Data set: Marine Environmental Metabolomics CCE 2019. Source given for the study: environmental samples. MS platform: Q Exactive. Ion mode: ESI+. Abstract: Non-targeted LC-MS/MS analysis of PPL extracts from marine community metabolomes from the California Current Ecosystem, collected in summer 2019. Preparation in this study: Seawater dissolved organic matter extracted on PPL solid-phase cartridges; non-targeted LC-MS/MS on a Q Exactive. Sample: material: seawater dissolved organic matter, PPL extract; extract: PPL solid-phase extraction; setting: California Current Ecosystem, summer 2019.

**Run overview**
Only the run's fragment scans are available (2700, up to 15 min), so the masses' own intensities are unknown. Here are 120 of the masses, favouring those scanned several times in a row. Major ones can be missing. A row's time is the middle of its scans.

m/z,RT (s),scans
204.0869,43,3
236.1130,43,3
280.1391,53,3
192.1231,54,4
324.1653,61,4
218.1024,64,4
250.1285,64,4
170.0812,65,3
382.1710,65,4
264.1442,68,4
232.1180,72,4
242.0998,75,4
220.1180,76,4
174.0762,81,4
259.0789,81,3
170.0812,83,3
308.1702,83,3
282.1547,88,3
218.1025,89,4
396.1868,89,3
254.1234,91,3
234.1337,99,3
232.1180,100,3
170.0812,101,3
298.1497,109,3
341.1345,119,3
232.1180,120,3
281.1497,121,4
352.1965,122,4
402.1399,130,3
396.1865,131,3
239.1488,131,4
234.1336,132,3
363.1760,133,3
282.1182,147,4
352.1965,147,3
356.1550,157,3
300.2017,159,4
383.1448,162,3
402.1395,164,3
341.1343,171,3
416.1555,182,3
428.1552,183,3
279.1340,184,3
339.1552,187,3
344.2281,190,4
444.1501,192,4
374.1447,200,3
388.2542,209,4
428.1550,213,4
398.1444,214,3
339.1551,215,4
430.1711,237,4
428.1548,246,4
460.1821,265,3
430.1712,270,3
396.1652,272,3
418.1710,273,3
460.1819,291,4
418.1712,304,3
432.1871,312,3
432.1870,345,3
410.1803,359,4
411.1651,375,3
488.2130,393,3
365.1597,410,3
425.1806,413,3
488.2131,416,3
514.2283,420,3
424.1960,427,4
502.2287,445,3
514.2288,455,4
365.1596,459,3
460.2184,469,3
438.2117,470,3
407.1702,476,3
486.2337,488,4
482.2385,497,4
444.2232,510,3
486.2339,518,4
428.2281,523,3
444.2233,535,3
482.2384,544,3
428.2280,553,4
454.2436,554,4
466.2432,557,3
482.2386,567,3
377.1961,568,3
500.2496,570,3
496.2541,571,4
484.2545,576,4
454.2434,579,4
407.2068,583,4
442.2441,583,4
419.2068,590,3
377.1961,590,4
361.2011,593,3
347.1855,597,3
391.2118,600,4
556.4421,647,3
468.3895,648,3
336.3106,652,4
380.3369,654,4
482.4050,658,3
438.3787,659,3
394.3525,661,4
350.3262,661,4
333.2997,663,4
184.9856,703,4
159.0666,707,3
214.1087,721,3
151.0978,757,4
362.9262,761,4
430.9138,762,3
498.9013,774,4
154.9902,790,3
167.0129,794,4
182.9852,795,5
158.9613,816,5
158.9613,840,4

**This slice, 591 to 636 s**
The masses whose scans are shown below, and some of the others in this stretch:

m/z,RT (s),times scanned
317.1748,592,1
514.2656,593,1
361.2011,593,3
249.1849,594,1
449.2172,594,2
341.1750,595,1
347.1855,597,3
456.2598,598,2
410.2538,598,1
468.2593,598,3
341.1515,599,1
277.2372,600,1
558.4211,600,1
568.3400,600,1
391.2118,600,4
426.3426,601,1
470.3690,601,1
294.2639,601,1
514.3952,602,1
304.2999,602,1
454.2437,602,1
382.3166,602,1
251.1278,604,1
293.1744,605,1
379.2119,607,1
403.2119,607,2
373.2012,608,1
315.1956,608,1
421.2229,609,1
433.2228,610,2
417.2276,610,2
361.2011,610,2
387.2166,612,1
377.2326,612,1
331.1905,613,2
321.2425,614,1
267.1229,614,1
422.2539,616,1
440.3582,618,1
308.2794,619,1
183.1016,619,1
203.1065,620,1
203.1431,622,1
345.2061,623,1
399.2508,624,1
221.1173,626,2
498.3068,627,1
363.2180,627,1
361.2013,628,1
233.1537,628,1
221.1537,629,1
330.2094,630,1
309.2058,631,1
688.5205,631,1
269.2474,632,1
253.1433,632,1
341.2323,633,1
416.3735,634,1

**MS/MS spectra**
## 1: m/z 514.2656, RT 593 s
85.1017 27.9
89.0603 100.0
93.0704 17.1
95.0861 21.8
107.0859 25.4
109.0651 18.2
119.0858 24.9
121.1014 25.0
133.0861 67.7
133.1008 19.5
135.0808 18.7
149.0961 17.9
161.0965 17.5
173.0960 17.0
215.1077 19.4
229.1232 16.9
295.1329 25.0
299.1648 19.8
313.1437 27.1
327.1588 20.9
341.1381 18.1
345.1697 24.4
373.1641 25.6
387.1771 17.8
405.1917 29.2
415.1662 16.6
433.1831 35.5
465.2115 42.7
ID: Ion formula probably C25H40NO10+. Another ion of the same compound would help confirm this. (p = 0.66).
Peaks:
m/z 85.1017 C6H13+
m/z 89.0603 C4H9O2+
m/z 93.0704 C7H9+
m/z 95.0861 C7H11+
m/z 107.0859 C8H11+
m/z 109.0651 C7H9O+
m/z 119.0858 C9H11+
m/z 121.1014 C9H13+
m/z 133.0861 C6H13O3+
m/z 133.1008 C10H13+
m/z 135.0808 C9H11O+
m/z 149.0961 C10H13O+
m/z 161.0965 C11H13O+
m/z 173.0960 C12H13O+
m/z 215.1077 C14H15O2+
m/z 229.1232 C15H17O2+
m/z 405.1917 C22H29O7+

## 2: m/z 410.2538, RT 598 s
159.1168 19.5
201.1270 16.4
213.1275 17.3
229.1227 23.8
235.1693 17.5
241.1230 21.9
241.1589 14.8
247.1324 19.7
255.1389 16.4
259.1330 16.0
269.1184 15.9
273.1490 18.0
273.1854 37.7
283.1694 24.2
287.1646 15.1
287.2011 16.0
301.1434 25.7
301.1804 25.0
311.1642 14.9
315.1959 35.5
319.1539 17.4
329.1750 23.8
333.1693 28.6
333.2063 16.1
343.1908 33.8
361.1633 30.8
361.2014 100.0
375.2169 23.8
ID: C22H36NO6+; most likely C22H32O6 as [M+NH4]+. No structure assigned. (p = 0.98).
Peaks:
m/z 159.1168 C12H15+
m/z 201.1270 C14H17O+
m/z 213.1275 C15H17O+
m/z 235.1693 C15H23O2+ (loss of C7H13NO4)
m/z 273.1854 C18H25O2+ (loss of C4H11NO4)
m/z 283.1694 C19H23O2+
m/z 287.2011 C19H27O2+ (loss of C3H9NO4)
m/z 301.1804 C19H25O3+
m/z 311.1642 C20H23O3+
m/z 315.1959 C20H27O3+
m/z 329.1750 C20H25O4+
m/z 333.2063 C20H29O4+ (loss of C2H7NO2)
m/z 343.1908 C21H27O4+
m/z 361.2014 C21H29O5+
m/z 375.2169 C22H31O5+ (loss of H2O + NH3)

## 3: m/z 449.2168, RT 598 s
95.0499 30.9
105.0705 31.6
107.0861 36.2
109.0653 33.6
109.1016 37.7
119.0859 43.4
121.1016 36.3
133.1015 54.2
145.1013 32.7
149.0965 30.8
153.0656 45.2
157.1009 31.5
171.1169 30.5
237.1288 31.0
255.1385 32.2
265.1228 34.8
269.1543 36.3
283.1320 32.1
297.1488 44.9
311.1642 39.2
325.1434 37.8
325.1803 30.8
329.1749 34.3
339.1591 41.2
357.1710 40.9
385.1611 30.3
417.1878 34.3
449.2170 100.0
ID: The ion is C24H33O8+. (p = 1.00).
Peaks:
m/z 95.0499 C6H7O+
m/z 105.0705 C8H9+
m/z 107.0861 C8H11+
m/z 109.0653 C7H9O+
m/z 109.1016 C8H13+
m/z 119.0859 C9H11+
m/z 121.1016 C9H13+
m/z 133.1015 C10H13+
m/z 145.1013 C11H13+
m/z 149.0965 C10H13O+
m/z 157.1009 C12H13+
m/z 171.1169 C13H15+
m/z 237.1288 C17H17O+
m/z 255.1385 C17H19O2+ (loss of C7H14O6)
m/z 269.1543 C18H21O2+ (loss of C6H12O6)
m/z 297.1488 C19H21O3+ (loss of C5H12O5)
m/z 311.1642 C20H23O3+ (loss of C4H10O5)
m/z 325.1803 C21H25O3+ (loss of C3H8O5)
m/z 329.1749 C20H25O4+ (loss of C4H8O4)
m/z 339.1591 C21H23O4+
m/z 357.1710 C21H25O5+ (loss of C3H8O3)
m/z 449.2170 C24H33O8+ precursor

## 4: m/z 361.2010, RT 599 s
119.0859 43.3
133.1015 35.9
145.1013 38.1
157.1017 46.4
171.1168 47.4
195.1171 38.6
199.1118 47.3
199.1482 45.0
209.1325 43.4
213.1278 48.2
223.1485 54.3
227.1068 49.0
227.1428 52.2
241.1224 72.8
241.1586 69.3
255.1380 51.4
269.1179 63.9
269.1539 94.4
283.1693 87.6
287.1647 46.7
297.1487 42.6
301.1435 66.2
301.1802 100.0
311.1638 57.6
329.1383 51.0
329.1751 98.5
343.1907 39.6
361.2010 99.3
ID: The ion is C21H29O5+. (p = 1.00).
Peaks:
m/z 119.0859 C9H11+
m/z 133.1015 C10H13+
m/z 145.1013 C11H13+
m/z 157.1017 C12H13+
m/z 171.1168 C13H15+ (loss of C8H14O5)
m/z 195.1171 C15H15+ (loss of C6H14O5)
m/z 199.1118 C14H15O+ (loss of C7H14O4)
m/z 199.1482 C15H19+ (loss of C6H10O5)
m/z 209.1325 C16H17+ (loss of C5H12O5)
m/z 213.1278 C15H17O+ (loss of C6H12O4)
m/z 223.1485 C17H19+ (loss of C4H10O5)
m/z 227.1068 C15H15O2+ (loss of C6H14O3)
m/z 227.1428 C16H19O+ (loss of C5H10O4)
m/z 241.1224 C16H17O2+ (loss of C5H12O3)
m/z 241.1586 C17H21O+ (loss of C4H8O4)
m/z 255.1380 C17H19O2+ (loss of C4H10O3)
m/z 269.1539 C18H21O2+ (loss of C3H8O3)
m/z 283.1693 C19H23O2+ (loss of C2H6O3)
m/z 287.1647 C18H23O3+ (loss of C3H6O2)
m/z 297.1487 C19H21O3+
m/z 301.1435 C18H21O4+ (loss of C3H8O)
m/z 301.1802 C19H25O3+ (loss of C2H4O2)
m/z 329.1751 C20H25O4+ (loss of CH4O)
m/z 343.1907 C21H27O4+ (loss of H2O)
m/z 361.2010 C21H29O5+ precursor

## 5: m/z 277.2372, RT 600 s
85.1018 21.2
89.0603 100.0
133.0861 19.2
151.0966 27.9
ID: The ion is C15H33O4+. (p = 1.00). Likely class: Organooxygen compounds.
Peaks:
m/z 85.1018 C6H13+ (loss of C9H20O4)
m/z 151.0966 C6H15O4+ (loss of C9H18)

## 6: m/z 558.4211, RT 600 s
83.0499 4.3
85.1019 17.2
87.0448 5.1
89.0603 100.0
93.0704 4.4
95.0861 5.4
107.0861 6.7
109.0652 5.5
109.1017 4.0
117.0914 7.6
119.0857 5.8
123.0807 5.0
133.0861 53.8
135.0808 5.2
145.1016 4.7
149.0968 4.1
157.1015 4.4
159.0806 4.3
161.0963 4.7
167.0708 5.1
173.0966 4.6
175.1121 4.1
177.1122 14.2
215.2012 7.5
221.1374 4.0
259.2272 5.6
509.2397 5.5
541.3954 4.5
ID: C27H60NO10+; most likely C27H56O10 as [M+NH4]+. No structure assigned. (p = 0.97). Likely class: Organooxygen compounds.
Chance of each structure for C27H56O10 [M+NH4]+:
CCCCCCCCCOCCOCCOCCOCCOCCOCCOCCOCCOCCO 0.19
not listed 0.81
Peaks:
m/z 83.0499 C5H7O+
m/z 85.1019 C6H13+
m/z 87.0448 C4H7O2+
m/z 89.0603 C4H9O2+
m/z 93.0704 C7H9+
m/z 95.0861 C7H11+
m/z 107.0861 C8H11+
m/z 109.0652 C7H9O+
m/z 109.1017 C8H13+
m/z 117.0914 C6H13O2+
m/z 119.0857 C9H11+
m/z 123.0807 C8H11O+
m/z 133.0861 C6H13O3+
m/z 135.0808 C9H11O+
m/z 145.1016 C11H13+
m/z 149.0968 C10H13O+
m/z 157.1015 C12H13+
m/z 159.0806 C11H11O+
m/z 161.0963 C11H13O+
m/z 167.0708 C9H11O3+
m/z 173.0966 C12H13O+
m/z 175.1121 C12H15O+
m/z 177.1122 C8H17O4+
m/z 215.2012 C13H27O2+
m/z 259.2272 C15H31O3+
m/z 541.3954 C27H57O10+ (loss of NH3)

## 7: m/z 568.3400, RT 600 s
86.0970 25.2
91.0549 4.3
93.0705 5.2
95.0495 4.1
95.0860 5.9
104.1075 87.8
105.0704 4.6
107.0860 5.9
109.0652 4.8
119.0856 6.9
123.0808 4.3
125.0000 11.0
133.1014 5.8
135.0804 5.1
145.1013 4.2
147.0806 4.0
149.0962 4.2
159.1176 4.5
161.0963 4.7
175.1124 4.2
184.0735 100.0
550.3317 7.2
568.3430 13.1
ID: Level 3: LPC 22:6 | C30H50NO7P | [M+H]+. The chain is known only by its carbons and double bonds.
Peaks:
m/z 86.0970 C5H12N+
m/z 91.0549 C7H7+
m/z 93.0705 C7H9+
m/z 95.0495 C6H7O+
m/z 95.0860 C7H11+
m/z 104.1075 C5H14NO+
m/z 105.0704 C8H9+
m/z 107.0860 C8H11+
m/z 109.0652 C7H9O+
m/z 119.0856 C9H11+
m/z 123.0808 C8H11O+
m/z 125.0000 C2H6O4P+
m/z 133.1014 C10H13+
m/z 135.0804 C9H11O+
m/z 145.1013 C11H13+
m/z 147.0806 C10H11O+
m/z 149.0962 C10H13O+
m/z 159.1176 C12H15+
m/z 161.0963 C11H13O+
m/z 175.1124 C12H15O+
m/z 184.0735 C5H15NO4P+
m/z 550.3317 C30H49NO6P+ (loss of H2O)
m/z 568.3430 C30H51NO7P+ precursor

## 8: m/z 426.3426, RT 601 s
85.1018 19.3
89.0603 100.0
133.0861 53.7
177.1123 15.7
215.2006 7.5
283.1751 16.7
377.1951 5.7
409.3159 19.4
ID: C21H48NO7+; most likely C21H44O7 as [M+NH4]+. No structure assigned. (p = 0.98). Likely class: Organooxygen compounds.
Chance of each structure for C21H44O7 [M+NH4]+:
CCCCCCCCCOCCOCCOCCOCCOCCOCCO 0.27
not listed 0.73
Peaks:
m/z 85.1018 C6H13+
m/z 89.0603 C4H9O2+
m/z 133.0861 C6H13O3+
m/z 177.1123 C8H17O4+
m/z 215.2006 C13H27O2+
m/z 283.1751 C12H27O7+ (loss of C9H21N)
m/z 409.3159 C21H45O7+ (loss of NH3)

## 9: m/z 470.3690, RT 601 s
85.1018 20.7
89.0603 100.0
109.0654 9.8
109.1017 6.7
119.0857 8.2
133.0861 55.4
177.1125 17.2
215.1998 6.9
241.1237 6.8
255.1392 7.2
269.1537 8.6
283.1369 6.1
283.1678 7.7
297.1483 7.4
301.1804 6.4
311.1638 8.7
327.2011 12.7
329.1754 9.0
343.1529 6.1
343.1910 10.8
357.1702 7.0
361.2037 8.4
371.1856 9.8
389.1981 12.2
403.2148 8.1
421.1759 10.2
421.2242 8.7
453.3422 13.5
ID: C23H52NO8+; most likely C23H48O8 as [M+NH4]+. No structure assigned. (p = 0.92).
Chance of each structure for C23H48O8 [M+NH4]+:
CCCCCCCCCOCCOCCOCCOCCOCCOCCOCCO 0.26
not listed 0.74
Peaks:
m/z 85.1018 C6H13+
m/z 89.0603 C4H9O2+
m/z 109.0654 C7H9O+
m/z 109.1017 C8H13+
m/z 119.0857 C9H11+
m/z 133.0861 C6H13O3+
m/z 177.1125 C8H17O4+
m/z 327.2011 C14H31O8+ (loss of C9H21N)
m/z 453.3422 C23H49O8+ (loss of NH3)

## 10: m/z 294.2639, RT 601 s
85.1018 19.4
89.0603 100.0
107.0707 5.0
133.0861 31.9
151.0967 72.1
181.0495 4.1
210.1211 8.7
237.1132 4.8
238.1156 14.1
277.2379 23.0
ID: [M+NH4]+ of C15H32O4; best candidate, uncertain: 2-[2-(2-nonoxyethoxy)ethoxy]ethanol, CCCCCCCCCOCCOCCOCCO. (p = 0.57). Likely class: Organooxygen compounds.
Chance of each structure for C15H32O4 [M+NH4]+:
2-[2-(2-nonoxyethoxy)ethoxy]ethanol, CCCCCCCCCOCCOCCOCCO 0.57
2-[2-[2-(7-methyloctoxy)ethoxy]ethoxy]ethanol, CC(C)CCCCCCOCCOCCOCCO 0.03
not listed 0.40
Peaks:
m/z 85.1018 C6H13+
m/z 107.0707 C4H11O3+ (loss of C11H25NO)
m/z 151.0967 C6H15O4+ (loss of C9H21N)
m/z 277.2379 C15H33O4+ (loss of NH3)

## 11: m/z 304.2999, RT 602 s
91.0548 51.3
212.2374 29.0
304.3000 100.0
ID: [M]+ of C21H38N: Benzododecinium, CCCCCCCCCCCC[N+](C)(C)Cc1ccccc1, or an isomer much like it. (p = 0.97). Likely class: Benzene and substituted derivatives.
Peaks:
m/z 91.0548 C7H7+
m/z 212.2374 C14H30N+ (loss of C7H8)
m/z 304.3000 C21H38N+ precursor

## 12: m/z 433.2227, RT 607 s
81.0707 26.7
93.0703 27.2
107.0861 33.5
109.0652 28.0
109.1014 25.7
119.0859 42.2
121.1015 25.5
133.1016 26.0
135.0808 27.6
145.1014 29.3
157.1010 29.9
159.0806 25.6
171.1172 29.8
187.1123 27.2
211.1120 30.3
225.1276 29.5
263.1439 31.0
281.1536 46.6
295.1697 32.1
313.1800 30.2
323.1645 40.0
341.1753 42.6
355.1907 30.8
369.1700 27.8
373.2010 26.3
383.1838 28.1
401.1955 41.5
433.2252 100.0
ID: The ion is C24H33O7+. (p = 0.98).
Peaks:
m/z 81.0707 C6H9+
m/z 93.0703 C7H9+
m/z 107.0861 C8H11+
m/z 109.0652 C7H9O+
m/z 109.1014 C8H13+
m/z 119.0859 C9H11+
m/z 121.1015 C9H13+
m/z 133.1016 C10H13+
m/z 135.0808 C9H11O+
m/z 145.1014 C11H13+
m/z 157.1010 C12H13+
m/z 159.0806 C11H11O+
m/z 171.1172 C13H15+
m/z 187.1123 C13H15O+
m/z 211.1120 C15H15O+
m/z 225.1276 C16H17O+
m/z 281.1536 C19H21O2+ (loss of C5H12O5)
m/z 295.1697 C20H23O2+ (loss of C4H10O5)
m/z 313.1800 C20H25O3+ (loss of C4H8O4)
m/z 323.1645 C21H23O3+
m/z 341.1753 C21H25O4+ (loss of C3H8O3)
m/z 355.1907 C22H27O4+ (loss of C2H6O3)
m/z 369.1700 C22H25O5+
m/z 373.2010 C22H29O5+ (loss of C2H4O2)
m/z 401.1955 C23H29O6+ (loss of CH4O)
m/z 433.2252 C24H33O7+ precursor

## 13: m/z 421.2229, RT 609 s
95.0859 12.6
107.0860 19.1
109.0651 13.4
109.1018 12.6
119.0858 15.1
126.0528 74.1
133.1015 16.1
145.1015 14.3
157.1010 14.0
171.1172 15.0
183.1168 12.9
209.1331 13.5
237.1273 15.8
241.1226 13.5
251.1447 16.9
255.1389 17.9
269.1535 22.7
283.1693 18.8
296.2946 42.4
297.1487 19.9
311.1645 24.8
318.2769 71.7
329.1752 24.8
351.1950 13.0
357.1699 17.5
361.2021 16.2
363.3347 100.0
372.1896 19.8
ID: C23H33O7+; most likely C23H32O7 as [M+H]+. No structure assigned. A better scan would help confirm this. (p = 0.72).
Peaks:
m/z 95.0859 C7H11+
m/z 107.0860 C8H11+
m/z 109.0651 C7H9O+
m/z 109.1018 C8H13+
m/z 119.0858 C9H11+
m/z 133.1015 C10H13+
m/z 145.1015 C11H13+
m/z 157.1010 C12H13+
m/z 171.1172 C13H15+
m/z 183.1168 C14H15+
m/z 209.1331 C16H17+
m/z 241.1226 C16H17O2+ (loss of C7H16O5)
m/z 255.1389 C17H19O2+ (loss of C6H14O5)
m/z 269.1535 C18H21O2+ (loss of C5H12O5)
m/z 283.1693 C19H23O2+ (loss of C4H10O5)
m/z 311.1645 C20H23O3+
m/z 329.1752 C20H25O4+ (loss of C3H8O3)
m/z 357.1699 C21H25O5+
m/z 361.2021 C21H29O5+ (loss of C2H4O2)

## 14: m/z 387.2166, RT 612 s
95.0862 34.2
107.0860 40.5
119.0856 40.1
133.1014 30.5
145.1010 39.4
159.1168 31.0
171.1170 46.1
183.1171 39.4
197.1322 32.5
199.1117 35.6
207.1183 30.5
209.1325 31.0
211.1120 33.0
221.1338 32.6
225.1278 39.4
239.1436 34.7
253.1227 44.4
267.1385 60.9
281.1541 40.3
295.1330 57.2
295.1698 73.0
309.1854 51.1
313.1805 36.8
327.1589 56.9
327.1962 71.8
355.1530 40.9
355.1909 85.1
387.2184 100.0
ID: The ion is C23H31O5+. (p = 1.00).
Peaks:
m/z 95.0862 C7H11+
m/z 107.0860 C8H11+
m/z 119.0856 C9H11+
m/z 133.1014 C10H13+
m/z 145.1010 C11H13+
m/z 159.1168 C12H15+
m/z 171.1170 C13H15+
m/z 183.1171 C14H15+
m/z 197.1322 C15H17+ (loss of C8H14O5)
m/z 199.1117 C14H15O+ (loss of C9H16O4)
m/z 207.1183 C16H15+ (loss of C7H16O5)
m/z 209.1325 C16H17+ (loss of C7H14O5)
m/z 211.1120 C15H15O+ (loss of C8H16O4)
m/z 221.1338 C17H17+ (loss of C6H14O5)
m/z 225.1278 C16H17O+ (loss of C7H14O4)
m/z 239.1436 C17H19O+ (loss of C6H12O4)
m/z 253.1227 C17H17O2+ (loss of C6H14O3)
m/z 267.1385 C18H19O2+ (loss of C5H12O3)
m/z 281.1541 C19H21O2+ (loss of C4H10O3)
m/z 295.1698 C20H23O2+ (loss of C3H8O3)
m/z 309.1854 C21H25O2+ (loss of C2H6O3)
m/z 313.1805 C20H25O3+ (loss of C3H6O2)
m/z 327.1589 C20H23O4+ (loss of C3H8O)
m/z 327.1962 C21H27O3+ (loss of C2H4O2)
m/z 355.1909 C22H27O4+ (loss of CH4O)
m/z 387.2184 C23H31O5+ precursor

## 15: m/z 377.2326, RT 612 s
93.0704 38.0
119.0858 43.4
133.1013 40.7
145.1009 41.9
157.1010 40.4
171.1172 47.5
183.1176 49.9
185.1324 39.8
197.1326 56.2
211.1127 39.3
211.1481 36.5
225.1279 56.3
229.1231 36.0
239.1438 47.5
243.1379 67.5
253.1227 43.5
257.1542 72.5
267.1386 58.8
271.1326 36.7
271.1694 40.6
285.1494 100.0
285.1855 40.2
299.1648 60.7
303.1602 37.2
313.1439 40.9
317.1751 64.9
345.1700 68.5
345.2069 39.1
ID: C22H33O5+; most likely C22H32O5 as [M+H]+. No structure assigned. (p = 0.72).
Peaks:
m/z 93.0704 C7H9+
m/z 119.0858 C9H11+
m/z 133.1013 C10H13+
m/z 145.1009 C11H13+
m/z 157.1010 C12H13+
m/z 171.1172 C13H15+
m/z 183.1176 C14H15+ (loss of C8H18O5)
m/z 185.1324 C14H17+ (loss of C8H16O5)
m/z 197.1326 C15H17+ (loss of C7H16O5)
m/z 211.1481 C16H19+ (loss of C6H14O5)
m/z 229.1231 C15H17O2+ (loss of C7H16O3)
m/z 243.1379 C16H19O2+ (loss of C6H14O3)
m/z 257.1542 C17H21O2+ (loss of C5H12O3)
m/z 271.1694 C18H23O2+ (loss of C4H10O3)
m/z 285.1855 C19H25O2+ (loss of C3H8O3)
m/z 299.1648 C19H23O3+
m/z 303.1602 C18H23O4+ (loss of C4H10O)
m/z 317.1751 C19H25O4+ (loss of C3H8O)
m/z 345.2069 C21H29O4+ (loss of CH4O)

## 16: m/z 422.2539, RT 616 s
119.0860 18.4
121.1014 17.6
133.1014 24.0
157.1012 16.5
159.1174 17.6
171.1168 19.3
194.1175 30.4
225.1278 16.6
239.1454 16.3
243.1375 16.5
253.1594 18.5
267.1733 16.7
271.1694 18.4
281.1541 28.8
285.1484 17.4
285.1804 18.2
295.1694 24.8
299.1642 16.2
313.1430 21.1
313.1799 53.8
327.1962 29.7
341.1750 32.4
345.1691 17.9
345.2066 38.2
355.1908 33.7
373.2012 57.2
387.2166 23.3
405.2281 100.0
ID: The ion is C23H36NO6+. (p = 1.00).
Peaks:
m/z 119.0860 C9H11+
m/z 121.1014 C9H13+
m/z 133.1014 C10H13+
m/z 157.1012 C12H13+
m/z 159.1174 C12H15+
m/z 171.1168 C13H15+
m/z 194.1175 C11H16NO2+
m/z 225.1278 C16H17O+
m/z 271.1694 C18H23O2+ (loss of C5H13NO4)
m/z 295.1694 C20H23O2+
m/z 313.1799 C20H25O3+
m/z 327.1962 C21H27O3+
m/z 341.1750 C21H25O4+
m/z 345.2066 C21H29O4+ (loss of C2H7NO2)
m/z 355.1908 C22H27O4+
m/z 373.2012 C22H29O5+
m/z 387.2166 C23H31O5+ (loss of H2O + NH3)
m/z 405.2281 C23H33O6+ (loss of NH3)

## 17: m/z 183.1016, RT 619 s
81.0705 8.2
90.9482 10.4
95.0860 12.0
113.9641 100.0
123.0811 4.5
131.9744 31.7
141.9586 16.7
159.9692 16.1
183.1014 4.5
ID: Likely inorganic or metal-containing ion. A better scan would help confirm this. (p = 0.78)

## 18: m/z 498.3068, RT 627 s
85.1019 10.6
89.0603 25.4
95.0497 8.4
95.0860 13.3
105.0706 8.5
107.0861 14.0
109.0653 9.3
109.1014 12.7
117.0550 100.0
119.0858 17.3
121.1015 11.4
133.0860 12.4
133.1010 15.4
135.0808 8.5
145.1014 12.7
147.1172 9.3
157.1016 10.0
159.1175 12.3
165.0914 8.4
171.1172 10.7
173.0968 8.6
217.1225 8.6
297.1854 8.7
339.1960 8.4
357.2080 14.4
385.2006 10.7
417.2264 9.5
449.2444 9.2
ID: C26H44NO8+; most likely C26H40O8 as [M+NH4]+. No structure assigned. (p = 0.80).
Peaks:
m/z 85.1019 C6H13+
m/z 89.0603 C4H9O2+
m/z 95.0497 C6H7O+
m/z 95.0860 C7H11+
m/z 105.0706 C8H9+
m/z 107.0861 C8H11+
m/z 109.0653 C7H9O+
m/z 109.1014 C8H13+
m/z 117.0550 C5H9O3+
m/z 119.0858 C9H11+
m/z 121.1015 C9H13+
m/z 133.0860 C6H13O3+
m/z 133.1010 C10H13+
m/z 135.0808 C9H11O+
m/z 145.1014 C11H13+
m/z 147.1172 C11H15+
m/z 157.1016 C12H13+
m/z 159.1175 C12H15+
m/z 165.0914 C10H13O2+
m/z 171.1172 C13H15+
m/z 173.0968 C12H13O+
m/z 217.1225 C14H17O2+

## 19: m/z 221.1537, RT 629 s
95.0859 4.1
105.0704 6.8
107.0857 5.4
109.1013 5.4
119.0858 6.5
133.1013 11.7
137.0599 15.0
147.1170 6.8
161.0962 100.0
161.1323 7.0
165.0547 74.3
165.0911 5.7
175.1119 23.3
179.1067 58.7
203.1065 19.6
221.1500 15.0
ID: The ion is C14H21O2+. (p = 1.00).
Peaks:
m/z 95.0859 C7H11+ (loss of C7H10O2)
m/z 105.0704 C8H9+ (loss of C6H12O2)
m/z 107.0857 C8H11+ (loss of C6H10O2)
m/z 109.1013 C8H13+ (loss of C6H8O2)
m/z 119.0858 C9H11+ (loss of C5H10O2)
m/z 133.1013 C10H13+ (loss of C4H8O2)
m/z 137.0599 C8H9O2+ (loss of C6H12)
m/z 147.1170 C11H15+ (loss of C3H6O2)
m/z 161.0962 C11H13O+ (loss of C3H8O)
m/z 161.1323 C12H17+ (loss of C2H4O2)
m/z 165.0911 C10H13O2+ (loss of C4H8)
m/z 175.1119 C12H15O+ (loss of C2H6O)
m/z 179.1067 C11H15O2+ (loss of C3H6)

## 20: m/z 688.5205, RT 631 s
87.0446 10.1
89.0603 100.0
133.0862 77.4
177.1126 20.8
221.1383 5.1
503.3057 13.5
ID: C34H74NO12+; most likely C34H70O12 as [M+NH4]+. No structure assigned. (p = 0.88).
Chance of each structure for C34H70O12 [M+NH4]+:
CCCCCCCCCCCCOCCOCCOCCOCCOCCOCCOCCOCCOCCOCCOCCO 0.36
CCCCCCCCCCC(C)OCCOCCOCCOCCOCCOCCOCCOCCOCCOCCOCCO (in silico) 0.04
not listed 0.60
Peaks:
m/z 87.0446 C4H7O2+
m/z 89.0603 C4H9O2+
m/z 133.0862 C6H13O3+
m/z 177.1126 C8H17O4+
m/z 221.1383 C10H21O5+

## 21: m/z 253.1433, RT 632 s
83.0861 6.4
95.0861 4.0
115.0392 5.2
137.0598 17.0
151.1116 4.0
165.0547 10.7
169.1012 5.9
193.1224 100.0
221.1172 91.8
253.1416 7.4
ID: C14H21O4+; most likely C14H20O4 as [M+H]+. No structure assigned. (p = 0.97).
Chance of each structure for C14H20O4 [M+H]+:
COC(=O)CCC(=O)C1=C(C)C(=O)CCC1(C)C (in silico) 0.09
COC(=O)C1(C)CC2C(=O)CC1(C)C(=O)C2(C)C 0.07
not listed 0.84
Peaks:
m/z 83.0861 C6H11+ (loss of C8H10O4)
m/z 95.0861 C7H11+ (loss of C7H10O4)
m/z 115.0392 C5H7O3+ (loss of C9H14O)
m/z 137.0598 C8H9O2+ (loss of C6H12O2)
m/z 151.1116 C10H15O+ (loss of C4H6O3)
m/z 165.0547 C9H9O3+ (loss of C5H12O)
m/z 169.1012 C13H13+
m/z 193.1224 C12H17O2+ (loss of C2H4O2)
m/z 221.1172 C13H17O3+ (loss of CH4O)
m/z 253.1416 C14H21O4+ precursor

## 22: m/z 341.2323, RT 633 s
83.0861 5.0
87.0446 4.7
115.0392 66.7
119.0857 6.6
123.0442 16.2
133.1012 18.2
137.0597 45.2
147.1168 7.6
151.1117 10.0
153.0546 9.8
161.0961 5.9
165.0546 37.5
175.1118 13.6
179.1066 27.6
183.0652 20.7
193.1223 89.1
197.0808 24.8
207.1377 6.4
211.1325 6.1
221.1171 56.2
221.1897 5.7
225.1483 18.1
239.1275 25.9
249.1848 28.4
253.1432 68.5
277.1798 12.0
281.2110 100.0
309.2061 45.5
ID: C19H33O5+; most likely C19H32O5 as [M+H]+. No structure assigned. (p = 0.90).
Peaks:
m/z 83.0861 C6H11+
m/z 87.0446 C4H7O2+
m/z 115.0392 C5H7O3+
m/z 119.0857 C9H11+
m/z 123.0442 C7H7O2+
m/z 133.1012 C10H13+
m/z 137.0597 C8H9O2+
m/z 147.1168 C11H15+ (loss of C8H18O5)
m/z 151.1117 C10H15O+ (loss of C9H18O4)
m/z 153.0546 C8H9O3+ (loss of C11H24O2)
m/z 161.0961 C11H13O+
m/z 165.0546 C9H9O3+
m/z 175.1118 C12H15O+
m/z 179.1066 C11H15O2+ (loss of C8H18O3)
m/z 183.0652 C9H11O4+ (loss of C10H22O)
m/z 193.1223 C12H17O2+ (loss of C7H16O3)
m/z 197.0808 C10H13O4+ (loss of C9H20O)
m/z 207.1377 C13H19O2+ (loss of C6H14O3)
m/z 211.1325 C12H19O3+ (loss of C7H14O2)
m/z 221.1897 C15H25O+ (loss of C4H8O4)
m/z 225.1483 C13H21O3+ (loss of C6H12O2)
m/z 239.1275 C13H19O4+ (loss of C6H14O)
m/z 249.1848 C16H25O2+ (loss of C3H8O3)
m/z 253.1432 C14H21O4+ (loss of C5H12O)
m/z 277.1798 C17H25O3+
m/z 281.2110 C17H29O3+ (loss of C2H4O2)
m/z 309.2061 C18H29O4+ (loss of CH4O)

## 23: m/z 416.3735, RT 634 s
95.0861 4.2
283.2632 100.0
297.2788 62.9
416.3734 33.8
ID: The ion is C24H50NO4+. (p = 0.98). Likely class: Fatty Acyls.
Peaks:
m/z 95.0861 C7H11+
m/z 283.2632 C18H35O2+ (loss of C6H15NO2)
m/z 297.2788 C19H37O2+ (loss of C5H13NO2)
m/z 416.3734 C24H50NO4+ precursor

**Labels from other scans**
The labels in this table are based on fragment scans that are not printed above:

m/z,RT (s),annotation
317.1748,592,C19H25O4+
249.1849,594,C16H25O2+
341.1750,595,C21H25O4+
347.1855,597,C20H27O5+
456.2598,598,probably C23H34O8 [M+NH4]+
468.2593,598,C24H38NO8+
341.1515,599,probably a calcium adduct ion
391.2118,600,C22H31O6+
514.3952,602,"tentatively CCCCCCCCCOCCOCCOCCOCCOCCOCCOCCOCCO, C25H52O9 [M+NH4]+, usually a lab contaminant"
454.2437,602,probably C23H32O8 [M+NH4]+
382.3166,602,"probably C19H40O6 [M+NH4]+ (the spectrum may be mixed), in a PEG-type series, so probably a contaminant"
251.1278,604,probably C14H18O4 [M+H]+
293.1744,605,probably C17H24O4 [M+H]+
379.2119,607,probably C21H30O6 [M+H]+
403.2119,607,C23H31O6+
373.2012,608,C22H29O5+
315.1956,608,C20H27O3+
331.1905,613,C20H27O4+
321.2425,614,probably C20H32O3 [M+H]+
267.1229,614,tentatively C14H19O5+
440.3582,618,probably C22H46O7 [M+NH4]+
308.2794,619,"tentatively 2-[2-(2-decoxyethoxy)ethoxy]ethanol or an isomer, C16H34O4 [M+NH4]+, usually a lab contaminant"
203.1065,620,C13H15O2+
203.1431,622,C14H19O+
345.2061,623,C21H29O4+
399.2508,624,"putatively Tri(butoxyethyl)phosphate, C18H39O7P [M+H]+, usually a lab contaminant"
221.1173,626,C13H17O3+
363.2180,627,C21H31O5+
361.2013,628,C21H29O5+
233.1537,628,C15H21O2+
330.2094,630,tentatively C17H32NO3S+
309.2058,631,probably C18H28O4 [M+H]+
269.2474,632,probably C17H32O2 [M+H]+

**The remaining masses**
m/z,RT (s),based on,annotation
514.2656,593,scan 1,tentatively C25H40NO10+
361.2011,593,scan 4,C21H29O5+
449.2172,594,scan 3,C24H33O8+
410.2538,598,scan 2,probably C22H32O6 [M+NH4]+
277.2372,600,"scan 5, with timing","probably [M+H]+ of the molecule that gives 294.2639 (tentatively 2-[2-(2-nonoxyethoxy)ethoxy]ethanol), usually a lab contaminant"
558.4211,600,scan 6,"probably C27H56O10 [M+NH4]+, in a PEG-type series, so probably a contaminant"
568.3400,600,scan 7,"LPC 22:6, C30H50NO7P [M+H]+"
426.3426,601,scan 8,"probably C21H44O7 [M+NH4]+, in a PEG-type series, so probably a contaminant"
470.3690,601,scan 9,"probably C23H48O8 [M+NH4]+, in a PEG-type series, so probably a contaminant"
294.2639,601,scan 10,"tentatively 2-[2-(2-nonoxyethoxy)ethoxy]ethanol, C15H32O4 [M+NH4]+, usually a lab contaminant"
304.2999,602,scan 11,"Benzododecinium or an isomer, C21H38N [M]+, usually a lab contaminant"
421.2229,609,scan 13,probably C23H32O7 [M+H]+
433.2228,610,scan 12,C24H33O7+
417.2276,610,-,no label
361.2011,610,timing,probably [M+H-H2O]+ of the molecule that gives 379.2119 (C21H30O6)
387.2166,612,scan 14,C23H31O5+
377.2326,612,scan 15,probably C22H32O5 [M+H]+
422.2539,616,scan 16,C23H36NO6+
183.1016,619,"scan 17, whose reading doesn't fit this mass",no label
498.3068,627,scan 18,probably C26H40O8 [M+NH4]+
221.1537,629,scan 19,C14H21O2+
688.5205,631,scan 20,"probably C34H70O12 [M+NH4]+, in a PEG-type series, so probably a contaminant"
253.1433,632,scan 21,probably C14H20O4 [M+H]+
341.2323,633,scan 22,probably C19H32O5 [M+H]+
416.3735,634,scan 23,C24H50NO4+

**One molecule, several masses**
- At 601 s, 2 masses probably come from one molecule, tentatively 2-[2-(2-nonoxyethoxy)ethoxy]ethanol (C15H32O4), usually a lab contaminant: 294.2639 [M+NH4]+ and 277.2372 [M+H]+.
- At 607 s, 2 masses probably come from one molecule, C21H30O6: 379.2119 [M+H]+ and 361.2011 [M+H-H2O]+.